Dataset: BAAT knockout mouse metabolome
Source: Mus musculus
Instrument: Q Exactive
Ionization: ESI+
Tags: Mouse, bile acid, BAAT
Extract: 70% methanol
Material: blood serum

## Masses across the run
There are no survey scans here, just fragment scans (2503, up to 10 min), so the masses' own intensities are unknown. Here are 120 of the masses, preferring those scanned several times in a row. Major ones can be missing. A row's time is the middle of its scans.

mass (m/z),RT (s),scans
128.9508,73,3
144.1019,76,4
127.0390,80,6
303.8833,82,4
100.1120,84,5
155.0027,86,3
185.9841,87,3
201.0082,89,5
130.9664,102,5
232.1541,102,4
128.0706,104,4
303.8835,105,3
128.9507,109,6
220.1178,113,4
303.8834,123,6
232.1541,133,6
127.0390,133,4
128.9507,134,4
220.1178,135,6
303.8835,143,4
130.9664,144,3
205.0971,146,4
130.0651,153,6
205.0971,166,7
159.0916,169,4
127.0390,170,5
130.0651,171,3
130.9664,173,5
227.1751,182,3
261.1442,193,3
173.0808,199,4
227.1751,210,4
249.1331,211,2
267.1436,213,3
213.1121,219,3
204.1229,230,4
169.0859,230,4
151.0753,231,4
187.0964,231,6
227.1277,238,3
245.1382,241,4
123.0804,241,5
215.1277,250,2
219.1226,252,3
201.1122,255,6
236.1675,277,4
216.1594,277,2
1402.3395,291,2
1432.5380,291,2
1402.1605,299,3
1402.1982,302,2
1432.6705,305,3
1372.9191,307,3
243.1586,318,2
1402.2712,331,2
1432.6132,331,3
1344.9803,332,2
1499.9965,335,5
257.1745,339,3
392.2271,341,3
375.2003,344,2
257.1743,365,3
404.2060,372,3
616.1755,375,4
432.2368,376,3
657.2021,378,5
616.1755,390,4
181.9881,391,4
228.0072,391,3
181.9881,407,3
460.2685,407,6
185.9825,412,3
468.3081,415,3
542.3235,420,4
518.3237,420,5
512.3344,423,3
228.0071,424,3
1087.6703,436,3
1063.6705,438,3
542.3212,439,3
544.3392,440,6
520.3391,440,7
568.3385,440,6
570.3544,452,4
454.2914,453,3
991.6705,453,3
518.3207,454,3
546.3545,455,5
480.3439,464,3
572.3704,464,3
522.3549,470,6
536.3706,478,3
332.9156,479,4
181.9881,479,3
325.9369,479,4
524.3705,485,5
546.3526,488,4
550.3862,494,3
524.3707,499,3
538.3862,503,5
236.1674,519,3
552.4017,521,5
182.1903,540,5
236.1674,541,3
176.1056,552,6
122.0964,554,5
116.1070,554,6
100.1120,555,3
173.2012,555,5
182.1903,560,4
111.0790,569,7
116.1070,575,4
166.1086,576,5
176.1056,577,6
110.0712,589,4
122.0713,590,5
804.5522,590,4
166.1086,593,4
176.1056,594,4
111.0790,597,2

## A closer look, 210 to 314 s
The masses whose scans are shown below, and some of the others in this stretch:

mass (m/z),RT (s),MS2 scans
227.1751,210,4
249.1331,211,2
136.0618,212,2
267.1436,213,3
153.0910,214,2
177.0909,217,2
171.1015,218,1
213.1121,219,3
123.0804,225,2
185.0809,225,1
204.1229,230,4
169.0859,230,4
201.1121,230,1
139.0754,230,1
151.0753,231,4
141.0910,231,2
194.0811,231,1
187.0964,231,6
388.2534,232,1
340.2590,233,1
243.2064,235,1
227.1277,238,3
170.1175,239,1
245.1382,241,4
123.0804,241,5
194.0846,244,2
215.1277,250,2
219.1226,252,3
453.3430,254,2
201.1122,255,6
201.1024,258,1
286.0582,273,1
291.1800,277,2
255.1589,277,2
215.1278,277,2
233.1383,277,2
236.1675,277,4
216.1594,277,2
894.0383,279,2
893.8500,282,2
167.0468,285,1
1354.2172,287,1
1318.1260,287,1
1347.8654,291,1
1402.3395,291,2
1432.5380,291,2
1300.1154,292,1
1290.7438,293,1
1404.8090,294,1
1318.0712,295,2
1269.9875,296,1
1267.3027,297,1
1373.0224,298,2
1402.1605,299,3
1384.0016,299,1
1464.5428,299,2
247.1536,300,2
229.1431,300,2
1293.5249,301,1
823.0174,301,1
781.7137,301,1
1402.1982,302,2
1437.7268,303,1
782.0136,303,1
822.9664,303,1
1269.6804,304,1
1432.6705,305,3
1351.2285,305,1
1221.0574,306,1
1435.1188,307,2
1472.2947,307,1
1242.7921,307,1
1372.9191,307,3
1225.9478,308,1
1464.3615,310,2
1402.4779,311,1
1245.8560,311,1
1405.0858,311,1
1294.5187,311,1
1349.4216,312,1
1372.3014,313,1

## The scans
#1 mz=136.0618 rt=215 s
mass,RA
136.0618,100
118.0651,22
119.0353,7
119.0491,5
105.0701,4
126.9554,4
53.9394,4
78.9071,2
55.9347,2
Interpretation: Composition C5H6N5+; not identified further.

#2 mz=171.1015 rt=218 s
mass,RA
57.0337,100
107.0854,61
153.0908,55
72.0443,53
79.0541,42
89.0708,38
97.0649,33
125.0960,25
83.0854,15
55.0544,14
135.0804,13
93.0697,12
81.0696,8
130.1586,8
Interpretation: C9H15O3+; most likely C9H14O3 as [M+H]+. No structure assigned.
Possible structures for C9H14O3 [M+H]+ (probability): 5-(3-oxopentyl)oxolan-2-one, CCC(=O)CCC1CCC(=O)O1 (0.20) | something else (0.80)
Fragment ions: 153.0908 C9H13O2+ | 135.0804 C9H11O+ | 125.0960 C8H13O+ | 107.0854 C8H11+ | 97.0649 C6H9O+ | 93.0697 C7H9+ | 83.0854 C6H11+ | 81.0696 C6H9+ | 79.0541 C6H7+ | 57.0337 C3H5O+ | 55.0544 C4H7+

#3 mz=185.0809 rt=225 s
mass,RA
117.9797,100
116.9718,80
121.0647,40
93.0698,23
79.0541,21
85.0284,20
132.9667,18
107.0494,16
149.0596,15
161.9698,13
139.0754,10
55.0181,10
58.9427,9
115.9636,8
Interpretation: Composition C9H13O4+; not identified further. A better scan would help confirm this. Much of the strong signal is not assigned to this ion.

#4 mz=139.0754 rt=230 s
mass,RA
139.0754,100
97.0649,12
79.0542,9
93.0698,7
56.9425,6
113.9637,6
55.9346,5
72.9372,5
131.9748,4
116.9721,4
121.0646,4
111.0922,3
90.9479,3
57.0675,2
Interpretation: C8H11O2+; most likely C8H10O2 as [M+H]+. No structure assigned.

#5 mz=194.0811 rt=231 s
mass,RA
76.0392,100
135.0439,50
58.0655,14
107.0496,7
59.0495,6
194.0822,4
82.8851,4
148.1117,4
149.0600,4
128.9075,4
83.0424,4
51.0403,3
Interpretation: [M+H]+ of C10H11NO3, probably Phenylacetylglycine, O=C(O)CNC(=O)Cc1ccccc1.
Possible structures for C10H11NO3 [M+H]+ (probability): Phenylacetylglycine, O=C(O)CNC(=O)Cc1ccccc1 (0.86) | something else (0.14)
Fragment ions: 194.0822 C10H12NO3+ (precursor) | 135.0439 C8H7O2+ | 107.0496 C7H7O+ | 76.0392 C2H6NO2+ | 59.0495 C3H7O+ | 58.0655 C3H8N+

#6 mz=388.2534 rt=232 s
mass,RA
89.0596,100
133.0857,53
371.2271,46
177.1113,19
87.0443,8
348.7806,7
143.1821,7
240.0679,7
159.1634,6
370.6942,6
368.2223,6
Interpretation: [M+NH4]+ of C16H34O9, probably Octaethylene glycol, OCCOCCOCCOCCOCCOCCOCCOCCO. Class: Organooxygen compounds.
Possible structures for C16H34O9 [M+NH4]+ (probability): Octaethylene glycol, OCCOCCOCCOCCOCCOCCOCCOCCO (0.90) | something else (0.10)
Fragment ions: 371.2271 C16H35O9+ | 177.1113 C8H17O4+ (piece *CCOCCOCCOCCO) | 133.0857 C6H13O3+ (piece *CCOCCOCCO) | 89.0596 C4H9O2+ (piece *CCOCCO) | 87.0443 C4H7O2+

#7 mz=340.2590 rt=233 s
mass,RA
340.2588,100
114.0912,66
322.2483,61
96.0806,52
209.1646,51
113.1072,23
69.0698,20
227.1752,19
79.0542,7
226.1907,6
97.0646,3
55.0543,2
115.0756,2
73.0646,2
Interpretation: [M+H]+ of C18H33N3O3, probably O=C1CCCCCNC(=O)CCCCCNC(=O)CCCCCN1. Class: Lactams.
Possible structures for C18H33N3O3 [M+H]+ (probability): O=C1CCCCCNC(=O)CCCCCNC(=O)CCCCCN1 (0.75) | something else (0.25)
Fragment ions: 340.2588 C18H34N3O3+ (precursor) | 322.2483 C18H32N3O2+ | 227.1752 C12H23N2O2+ | 226.1907 C12H24N3O+ | 209.1646 C12H21N2O+ | 114.0912 C6H12NO+ | 113.1072 C6H13N2+ | 96.0806 C6H10N+ | 79.0542 C6H7+ | 69.0698 C5H9+

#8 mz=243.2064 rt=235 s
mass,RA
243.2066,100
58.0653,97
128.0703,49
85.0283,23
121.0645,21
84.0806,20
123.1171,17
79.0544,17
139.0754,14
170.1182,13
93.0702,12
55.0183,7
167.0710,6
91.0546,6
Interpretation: Tentative composition C13H27N2O2+. The call may need more than this one scan.
Fragment ions: 243.2066 C13H27N2O2+ (precursor) | 170.1182 C9H16NO2+ | 128.0703 C6H10NO2+ | 123.1171 C9H15+ | 121.0645 C8H9O+ | 93.0702 C7H9+ | 91.0546 C7H7+ | 85.0283 C4H5O2+ | 84.0806 C5H10N+ | 79.0544 C6H7+ | 58.0653 C3H8N+ | 55.0183 C3H3O+

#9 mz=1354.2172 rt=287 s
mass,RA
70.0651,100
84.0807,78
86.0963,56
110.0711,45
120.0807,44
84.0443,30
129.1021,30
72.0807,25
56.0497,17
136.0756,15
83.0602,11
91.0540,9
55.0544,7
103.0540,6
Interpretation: Fragments with one fitting formula: 136.0756 C8H10NO+, 129.1021 C6H13N2O+, 120.0807 C8H10N+, 110.0711 C5H8N3+, 103.0540 C8H7+, 91.0540 C7H7+, 86.0963 C5H12N+, 84.0807 C5H10N+, 84.0443 C4H6NO+, 83.0602 C4H7N2+, 72.0807 C4H10N+, 70.0651 C4H8N+, 56.0497 C3H6N+, 55.0544 C4H7+.

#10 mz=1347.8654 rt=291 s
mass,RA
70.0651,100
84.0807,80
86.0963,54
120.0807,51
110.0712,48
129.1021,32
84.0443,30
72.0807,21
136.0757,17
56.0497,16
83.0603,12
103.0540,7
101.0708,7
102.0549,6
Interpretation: Fragments with one fitting formula: 136.0757 C8H10NO+, 129.1021 C6H13N2O+, 120.0807 C8H10N+, 110.0712 C5H8N3+, 103.0540 C8H7+, 102.0549 C4H8NO2+, 101.0708 C4H9N2O+, 86.0963 C5H12N+, 84.0807 C5H10N+, 84.0443 C4H6NO+, 83.0603 C4H7N2+, 72.0807 C4H10N+, 70.0651 C4H8N+, 56.0497 C3H6N+.

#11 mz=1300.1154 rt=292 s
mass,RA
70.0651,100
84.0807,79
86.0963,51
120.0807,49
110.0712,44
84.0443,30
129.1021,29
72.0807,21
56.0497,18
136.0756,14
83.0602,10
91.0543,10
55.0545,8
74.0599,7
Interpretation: Fragments with one fitting formula: 136.0756 C8H10NO+, 129.1021 C6H13N2O+, 120.0807 C8H10N+, 110.0712 C5H8N3+, 91.0543 C7H7+, 86.0963 C5H12N+, 84.0807 C5H10N+, 84.0443 C4H6NO+, 83.0602 C4H7N2+, 74.0599 C3H8NO+, 72.0807 C4H10N+, 70.0651 C4H8N+, 56.0497 C3H6N+, 55.0545 C4H7+.

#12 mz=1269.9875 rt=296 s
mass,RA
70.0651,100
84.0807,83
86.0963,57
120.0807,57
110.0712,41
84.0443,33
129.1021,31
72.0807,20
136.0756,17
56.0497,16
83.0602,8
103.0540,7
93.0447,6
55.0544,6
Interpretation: Fragments with one fitting formula: 136.0756 C8H10NO+, 129.1021 C6H13N2O+, 120.0807 C8H10N+, 110.0712 C5H8N3+, 103.0540 C8H7+, 93.0447 C5H5N2+, 86.0963 C5H12N+, 84.0807 C5H10N+, 84.0443 C4H6NO+, 83.0602 C4H7N2+, 72.0807 C4H10N+, 70.0651 C4H8N+, 56.0497 C3H6N+, 55.0544 C4H7+.

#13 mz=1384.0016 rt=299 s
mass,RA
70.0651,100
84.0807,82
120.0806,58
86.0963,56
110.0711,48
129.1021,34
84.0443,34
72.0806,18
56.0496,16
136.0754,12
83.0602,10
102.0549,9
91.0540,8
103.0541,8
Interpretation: Fragments with one fitting formula: 136.0754 C8H10NO+, 129.1021 C6H13N2O+, 120.0806 C8H10N+, 110.0711 C5H8N3+, 103.0541 C8H7+, 102.0549 C4H8NO2+, 91.0540 C7H7+, 86.0963 C5H12N+, 84.0807 C5H10N+, 84.0443 C4H6NO+, 83.0602 C4H7N2+, 72.0806 C4H10N+, 70.0651 C4H8N+, 56.0496 C3H6N+.

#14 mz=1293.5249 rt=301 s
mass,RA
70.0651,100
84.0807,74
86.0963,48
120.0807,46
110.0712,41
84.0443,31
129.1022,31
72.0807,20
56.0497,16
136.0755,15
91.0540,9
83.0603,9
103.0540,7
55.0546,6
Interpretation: Fragments with one fitting formula: 136.0755 C8H10NO+, 129.1022 C6H13N2O+, 120.0807 C8H10N+, 110.0712 C5H8N3+, 103.0540 C8H7+, 91.0540 C7H7+, 86.0963 C5H12N+, 84.0807 C5H10N+, 84.0443 C4H6NO+, 83.0603 C4H7N2+, 72.0807 C4H10N+, 70.0651 C4H8N+, 56.0497 C3H6N+, 55.0546 C4H7+.

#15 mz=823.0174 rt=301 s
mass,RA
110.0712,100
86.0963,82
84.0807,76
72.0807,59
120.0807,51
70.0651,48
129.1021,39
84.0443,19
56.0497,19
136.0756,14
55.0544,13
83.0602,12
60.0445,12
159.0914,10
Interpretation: Fragments with one fitting formula: 159.0914 C10H11N2+, 136.0756 C8H10NO+, 129.1021 C6H13N2O+, 120.0807 C8H10N+, 110.0712 C5H8N3+, 86.0963 C5H12N+, 84.0807 C5H10N+, 84.0443 C4H6NO+, 83.0602 C4H7N2+, 72.0807 C4H10N+, 70.0651 C4H8N+, 60.0445 C2H6NO+, 56.0497 C3H6N+, 55.0544 C4H7+.

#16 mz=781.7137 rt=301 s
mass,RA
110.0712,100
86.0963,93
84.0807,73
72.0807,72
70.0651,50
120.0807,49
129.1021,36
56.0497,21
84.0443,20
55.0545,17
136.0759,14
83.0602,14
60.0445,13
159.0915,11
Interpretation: Fragments with one fitting formula: 159.0915 C10H11N2+, 136.0759 C8H10NO+, 129.1021 C6H13N2O+, 120.0807 C8H10N+, 110.0712 C5H8N3+, 86.0963 C5H12N+, 84.0807 C5H10N+, 84.0443 C4H6NO+, 83.0602 C4H7N2+, 72.0807 C4H10N+, 70.0651 C4H8N+, 60.0445 C2H6NO+, 56.0497 C3H6N+, 55.0545 C4H7+.

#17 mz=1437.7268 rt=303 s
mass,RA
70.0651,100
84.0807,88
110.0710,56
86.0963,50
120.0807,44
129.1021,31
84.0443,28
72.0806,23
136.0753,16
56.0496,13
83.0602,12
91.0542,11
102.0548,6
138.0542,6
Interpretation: Fragments with one fitting formula: 136.0753 C8H10NO+, 129.1021 C6H13N2O+, 120.0807 C8H10N+, 110.0710 C5H8N3+, 102.0548 C4H8NO2+, 91.0542 C7H7+, 86.0963 C5H12N+, 84.0807 C5H10N+, 84.0443 C4H6NO+, 83.0602 C4H7N2+, 72.0806 C4H10N+, 70.0651 C4H8N+, 56.0496 C3H6N+.

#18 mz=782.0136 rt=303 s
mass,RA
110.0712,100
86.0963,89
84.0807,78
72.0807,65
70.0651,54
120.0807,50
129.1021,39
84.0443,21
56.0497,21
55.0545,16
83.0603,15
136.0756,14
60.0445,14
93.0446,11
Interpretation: Fragments with one fitting formula: 136.0756 C8H10NO+, 129.1021 C6H13N2O+, 120.0807 C8H10N+, 110.0712 C5H8N3+, 93.0446 C5H5N2+, 86.0963 C5H12N+, 84.0807 C5H10N+, 84.0443 C4H6NO+, 83.0603 C4H7N2+, 72.0807 C4H10N+, 70.0651 C4H8N+, 60.0445 C2H6NO+, 56.0497 C3H6N+, 55.0545 C4H7+.

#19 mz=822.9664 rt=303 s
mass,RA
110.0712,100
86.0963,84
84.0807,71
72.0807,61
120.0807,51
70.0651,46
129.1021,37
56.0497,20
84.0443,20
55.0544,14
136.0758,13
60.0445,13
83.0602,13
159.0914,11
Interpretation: Fragments with one fitting formula: 159.0914 C10H11N2+, 136.0758 C8H10NO+, 129.1021 C6H13N2O+, 120.0807 C8H10N+, 110.0712 C5H8N3+, 86.0963 C5H12N+, 84.0807 C5H10N+, 84.0443 C4H6NO+, 83.0602 C4H7N2+, 72.0807 C4H10N+, 70.0651 C4H8N+, 60.0445 C2H6NO+, 56.0497 C3H6N+, 55.0544 C4H7+.

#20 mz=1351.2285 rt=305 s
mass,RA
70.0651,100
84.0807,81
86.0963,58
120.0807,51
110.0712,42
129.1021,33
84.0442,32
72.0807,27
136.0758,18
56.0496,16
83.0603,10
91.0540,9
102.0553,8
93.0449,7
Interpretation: Fragments with one fitting formula: 136.0758 C8H10NO+, 129.1021 C6H13N2O+, 120.0807 C8H10N+, 110.0712 C5H8N3+, 102.0553 C4H8NO2+, 93.0449 C5H5N2+, 91.0540 C7H7+, 86.0963 C5H12N+, 84.0807 C5H10N+, 84.0442 C4H6NO+, 83.0603 C4H7N2+, 72.0807 C4H10N+, 70.0651 C4H8N+, 56.0496 C3H6N+.

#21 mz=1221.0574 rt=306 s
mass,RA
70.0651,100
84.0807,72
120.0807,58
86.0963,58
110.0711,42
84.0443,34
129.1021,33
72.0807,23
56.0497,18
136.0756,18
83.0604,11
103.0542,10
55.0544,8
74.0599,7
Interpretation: Fragments with one fitting formula: 136.0756 C8H10NO+, 129.1021 C6H13N2O+, 120.0807 C8H10N+, 110.0711 C5H8N3+, 103.0542 C8H7+, 86.0963 C5H12N+, 84.0807 C5H10N+, 84.0443 C4H6NO+, 83.0604 C4H7N2+, 74.0599 C3H8NO+, 72.0807 C4H10N+, 70.0651 C4H8N+, 56.0497 C3H6N+, 55.0544 C4H7+.

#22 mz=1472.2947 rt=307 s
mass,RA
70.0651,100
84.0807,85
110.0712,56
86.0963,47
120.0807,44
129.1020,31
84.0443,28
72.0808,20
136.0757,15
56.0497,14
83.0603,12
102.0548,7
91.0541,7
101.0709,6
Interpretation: Fragments with one fitting formula: 136.0757 C8H10NO+, 129.1020 C6H13N2O+, 120.0807 C8H10N+, 110.0712 C5H8N3+, 102.0548 C4H8NO2+, 101.0709 C4H9N2O+, 91.0541 C7H7+, 86.0963 C5H12N+, 84.0807 C5H10N+, 84.0443 C4H6NO+, 83.0603 C4H7N2+, 72.0808 C4H10N+, 70.0651 C4H8N+, 56.0497 C3H6N+.

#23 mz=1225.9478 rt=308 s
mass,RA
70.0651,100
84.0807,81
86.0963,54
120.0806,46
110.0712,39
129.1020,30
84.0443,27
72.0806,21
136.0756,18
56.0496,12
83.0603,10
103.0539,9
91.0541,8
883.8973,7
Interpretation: Fragments with one fitting formula: 136.0756 C8H10NO+, 129.1020 C6H13N2O+, 120.0806 C8H10N+, 110.0712 C5H8N3+, 103.0539 C8H7+, 91.0541 C7H7+, 86.0963 C5H12N+, 84.0807 C5H10N+, 84.0443 C4H6NO+, 83.0603 C4H7N2+, 72.0806 C4H10N+, 70.0651 C4H8N+, 56.0496 C3H6N+.

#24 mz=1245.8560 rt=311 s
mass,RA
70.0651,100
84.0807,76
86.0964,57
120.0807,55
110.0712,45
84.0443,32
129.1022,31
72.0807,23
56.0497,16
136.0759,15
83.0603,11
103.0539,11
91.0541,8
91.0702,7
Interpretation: Fragments with one fitting formula: 136.0759 C8H10NO+, 129.1022 C6H13N2O+, 120.0807 C8H10N+, 110.0712 C5H8N3+, 103.0539 C8H7+, 91.0541 C7H7+, 86.0964 C5H12N+, 84.0807 C5H10N+, 84.0443 C4H6NO+, 83.0603 C4H7N2+, 72.0807 C4H10N+, 70.0651 C4H8N+, 56.0497 C3H6N+.

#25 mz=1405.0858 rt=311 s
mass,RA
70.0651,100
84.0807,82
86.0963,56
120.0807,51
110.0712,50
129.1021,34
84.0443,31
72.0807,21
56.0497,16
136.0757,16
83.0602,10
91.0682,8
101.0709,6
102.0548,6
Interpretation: Fragments with one fitting formula: 136.0757 C8H10NO+, 129.1021 C6H13N2O+, 120.0807 C8H10N+, 110.0712 C5H8N3+, 102.0548 C4H8NO2+, 101.0709 C4H9N2O+, 86.0963 C5H12N+, 84.0807 C5H10N+, 84.0443 C4H6NO+, 83.0602 C4H7N2+, 72.0807 C4H10N+, 70.0651 C4H8N+, 56.0497 C3H6N+.

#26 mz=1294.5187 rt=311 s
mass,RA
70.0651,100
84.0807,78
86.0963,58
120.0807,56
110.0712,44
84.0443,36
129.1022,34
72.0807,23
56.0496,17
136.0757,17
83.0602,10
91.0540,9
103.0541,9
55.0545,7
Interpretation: Fragments with one fitting formula: 136.0757 C8H10NO+, 129.1022 C6H13N2O+, 120.0807 C8H10N+, 110.0712 C5H8N3+, 103.0541 C8H7+, 91.0540 C7H7+, 86.0963 C5H12N+, 84.0807 C5H10N+, 84.0443 C4H6NO+, 83.0602 C4H7N2+, 72.0807 C4H10N+, 70.0651 C4H8N+, 56.0496 C3H6N+, 55.0545 C4H7+.

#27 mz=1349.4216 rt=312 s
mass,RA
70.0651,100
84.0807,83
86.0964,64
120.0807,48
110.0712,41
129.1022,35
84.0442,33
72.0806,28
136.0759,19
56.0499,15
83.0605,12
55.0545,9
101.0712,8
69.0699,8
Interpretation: Fragments with one fitting formula: 136.0759 C8H10NO+, 129.1022 C6H13N2O+, 120.0807 C8H10N+, 110.0712 C5H8N3+, 101.0712 C4H9N2O+, 86.0964 C5H12N+, 84.0807 C5H10N+, 84.0442 C4H6NO+, 83.0605 C4H7N2+, 72.0806 C4H10N+, 70.0651 C4H8N+, 69.0699 C5H9+, 56.0499 C3H6N+, 55.0545 C4H7+.

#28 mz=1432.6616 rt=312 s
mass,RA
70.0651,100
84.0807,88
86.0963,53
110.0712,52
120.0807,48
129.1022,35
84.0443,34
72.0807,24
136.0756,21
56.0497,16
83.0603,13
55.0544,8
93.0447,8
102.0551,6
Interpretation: Fragments with one fitting formula: 136.0756 C8H10NO+, 129.1022 C6H13N2O+, 120.0807 C8H10N+, 110.0712 C5H8N3+, 102.0551 C4H8NO2+, 93.0447 C5H5N2+, 86.0963 C5H12N+, 84.0807 C5H10N+, 84.0443 C4H6NO+, 83.0603 C4H7N2+, 72.0807 C4H10N+, 70.0651 C4H8N+, 56.0497 C3H6N+, 55.0544 C4H7+.

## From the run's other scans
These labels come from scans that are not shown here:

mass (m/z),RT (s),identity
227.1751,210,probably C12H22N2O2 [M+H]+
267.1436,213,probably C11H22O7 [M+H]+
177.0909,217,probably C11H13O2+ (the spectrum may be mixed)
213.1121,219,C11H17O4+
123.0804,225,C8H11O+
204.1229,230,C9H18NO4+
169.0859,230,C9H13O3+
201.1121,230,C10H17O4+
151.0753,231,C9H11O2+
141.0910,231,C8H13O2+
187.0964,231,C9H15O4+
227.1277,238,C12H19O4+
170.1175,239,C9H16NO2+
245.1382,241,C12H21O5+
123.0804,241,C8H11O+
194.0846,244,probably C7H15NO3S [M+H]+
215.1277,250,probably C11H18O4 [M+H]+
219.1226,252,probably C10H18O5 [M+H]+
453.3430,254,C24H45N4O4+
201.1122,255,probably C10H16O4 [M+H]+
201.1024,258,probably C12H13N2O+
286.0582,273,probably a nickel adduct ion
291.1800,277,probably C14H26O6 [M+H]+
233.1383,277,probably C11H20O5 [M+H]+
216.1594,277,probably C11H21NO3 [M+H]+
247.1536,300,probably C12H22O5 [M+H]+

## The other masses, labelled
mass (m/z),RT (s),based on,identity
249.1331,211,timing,probably [M+H-H2O]+ of the molecule that gives 267.1436 (C11H22O7)
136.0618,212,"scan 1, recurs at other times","probably C5H6N5+ (perhaps background, or a peak's tail)"
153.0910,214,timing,probably [M+H-H2O]+ of the molecule that gives 171.1015 (C9H14O3)
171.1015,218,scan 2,probably C9H14O3 [M+H]+
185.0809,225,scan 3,probably C9H13O4+ (the spectrum may be mixed)
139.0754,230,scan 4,probably C8H10O2 [M+H]+
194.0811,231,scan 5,"likely Phenylacetylglycine, C10H11NO3 [M+H]+"
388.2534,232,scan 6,"likely Octaethylene glycol, C16H34O9 [M+NH4]+, usually a lab contaminant"
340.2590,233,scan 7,"likely O=C1CCCCCNC(=O)CCCCCNC(=O)CCCCCN1, C18H33N3O3 [M+H]+, usually a lab contaminant"
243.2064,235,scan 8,tentatively C13H27N2O2+
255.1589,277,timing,probably [M+H-2H2O]+ of the molecule that gives 291.1800 (C14H26O6)
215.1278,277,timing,probably [M+H-H2O]+ of the molecule that gives 233.1383 (C11H20O5)
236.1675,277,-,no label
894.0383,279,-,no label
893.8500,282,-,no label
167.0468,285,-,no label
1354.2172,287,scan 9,no label
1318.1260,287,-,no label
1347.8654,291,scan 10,no label
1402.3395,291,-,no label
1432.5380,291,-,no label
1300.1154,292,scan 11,no label
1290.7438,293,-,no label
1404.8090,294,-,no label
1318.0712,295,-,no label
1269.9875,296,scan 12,no label
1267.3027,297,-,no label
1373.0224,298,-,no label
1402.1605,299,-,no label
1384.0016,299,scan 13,no label
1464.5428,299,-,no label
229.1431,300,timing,probably [M+H-H2O]+ of the molecule that gives 247.1536 (C12H22O5)
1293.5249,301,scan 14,no label
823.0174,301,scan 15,no label
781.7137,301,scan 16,no label
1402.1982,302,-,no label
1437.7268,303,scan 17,no label
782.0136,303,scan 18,no label
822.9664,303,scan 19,no label
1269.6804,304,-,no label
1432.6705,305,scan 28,no label
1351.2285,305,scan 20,no label
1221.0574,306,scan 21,no label
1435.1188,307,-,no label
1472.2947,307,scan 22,no label
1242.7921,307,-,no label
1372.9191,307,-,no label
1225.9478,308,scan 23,no label
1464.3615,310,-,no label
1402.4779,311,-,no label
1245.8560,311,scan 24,no label
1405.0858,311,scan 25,no label
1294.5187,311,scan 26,no label
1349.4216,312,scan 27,no label
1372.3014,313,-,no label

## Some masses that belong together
- At 213 s, 2 masses probably come from one molecule, C11H22O7: 267.1436 [M+H]+ and 249.1331 [M+H-H2O]+.
- At 218 s, 2 masses probably come from one molecule, C9H14O3: 171.1015 [M+H]+ and 153.0910 [M+H-H2O]+.
- At 277 s, 2 masses probably come from one molecule, C14H26O6: 291.1800 [M+H]+ and 255.1589 [M+H-2H2O]+.
- At 277 s, 2 masses probably come from one molecule, C11H20O5: 233.1383 [M+H]+ and 215.1278 [M+H-H2O]+.
- At 300 s, 2 masses probably come from one molecule, C12H22O5: 247.1536 [M+H]+ and 229.1431 [M+H-H2O]+.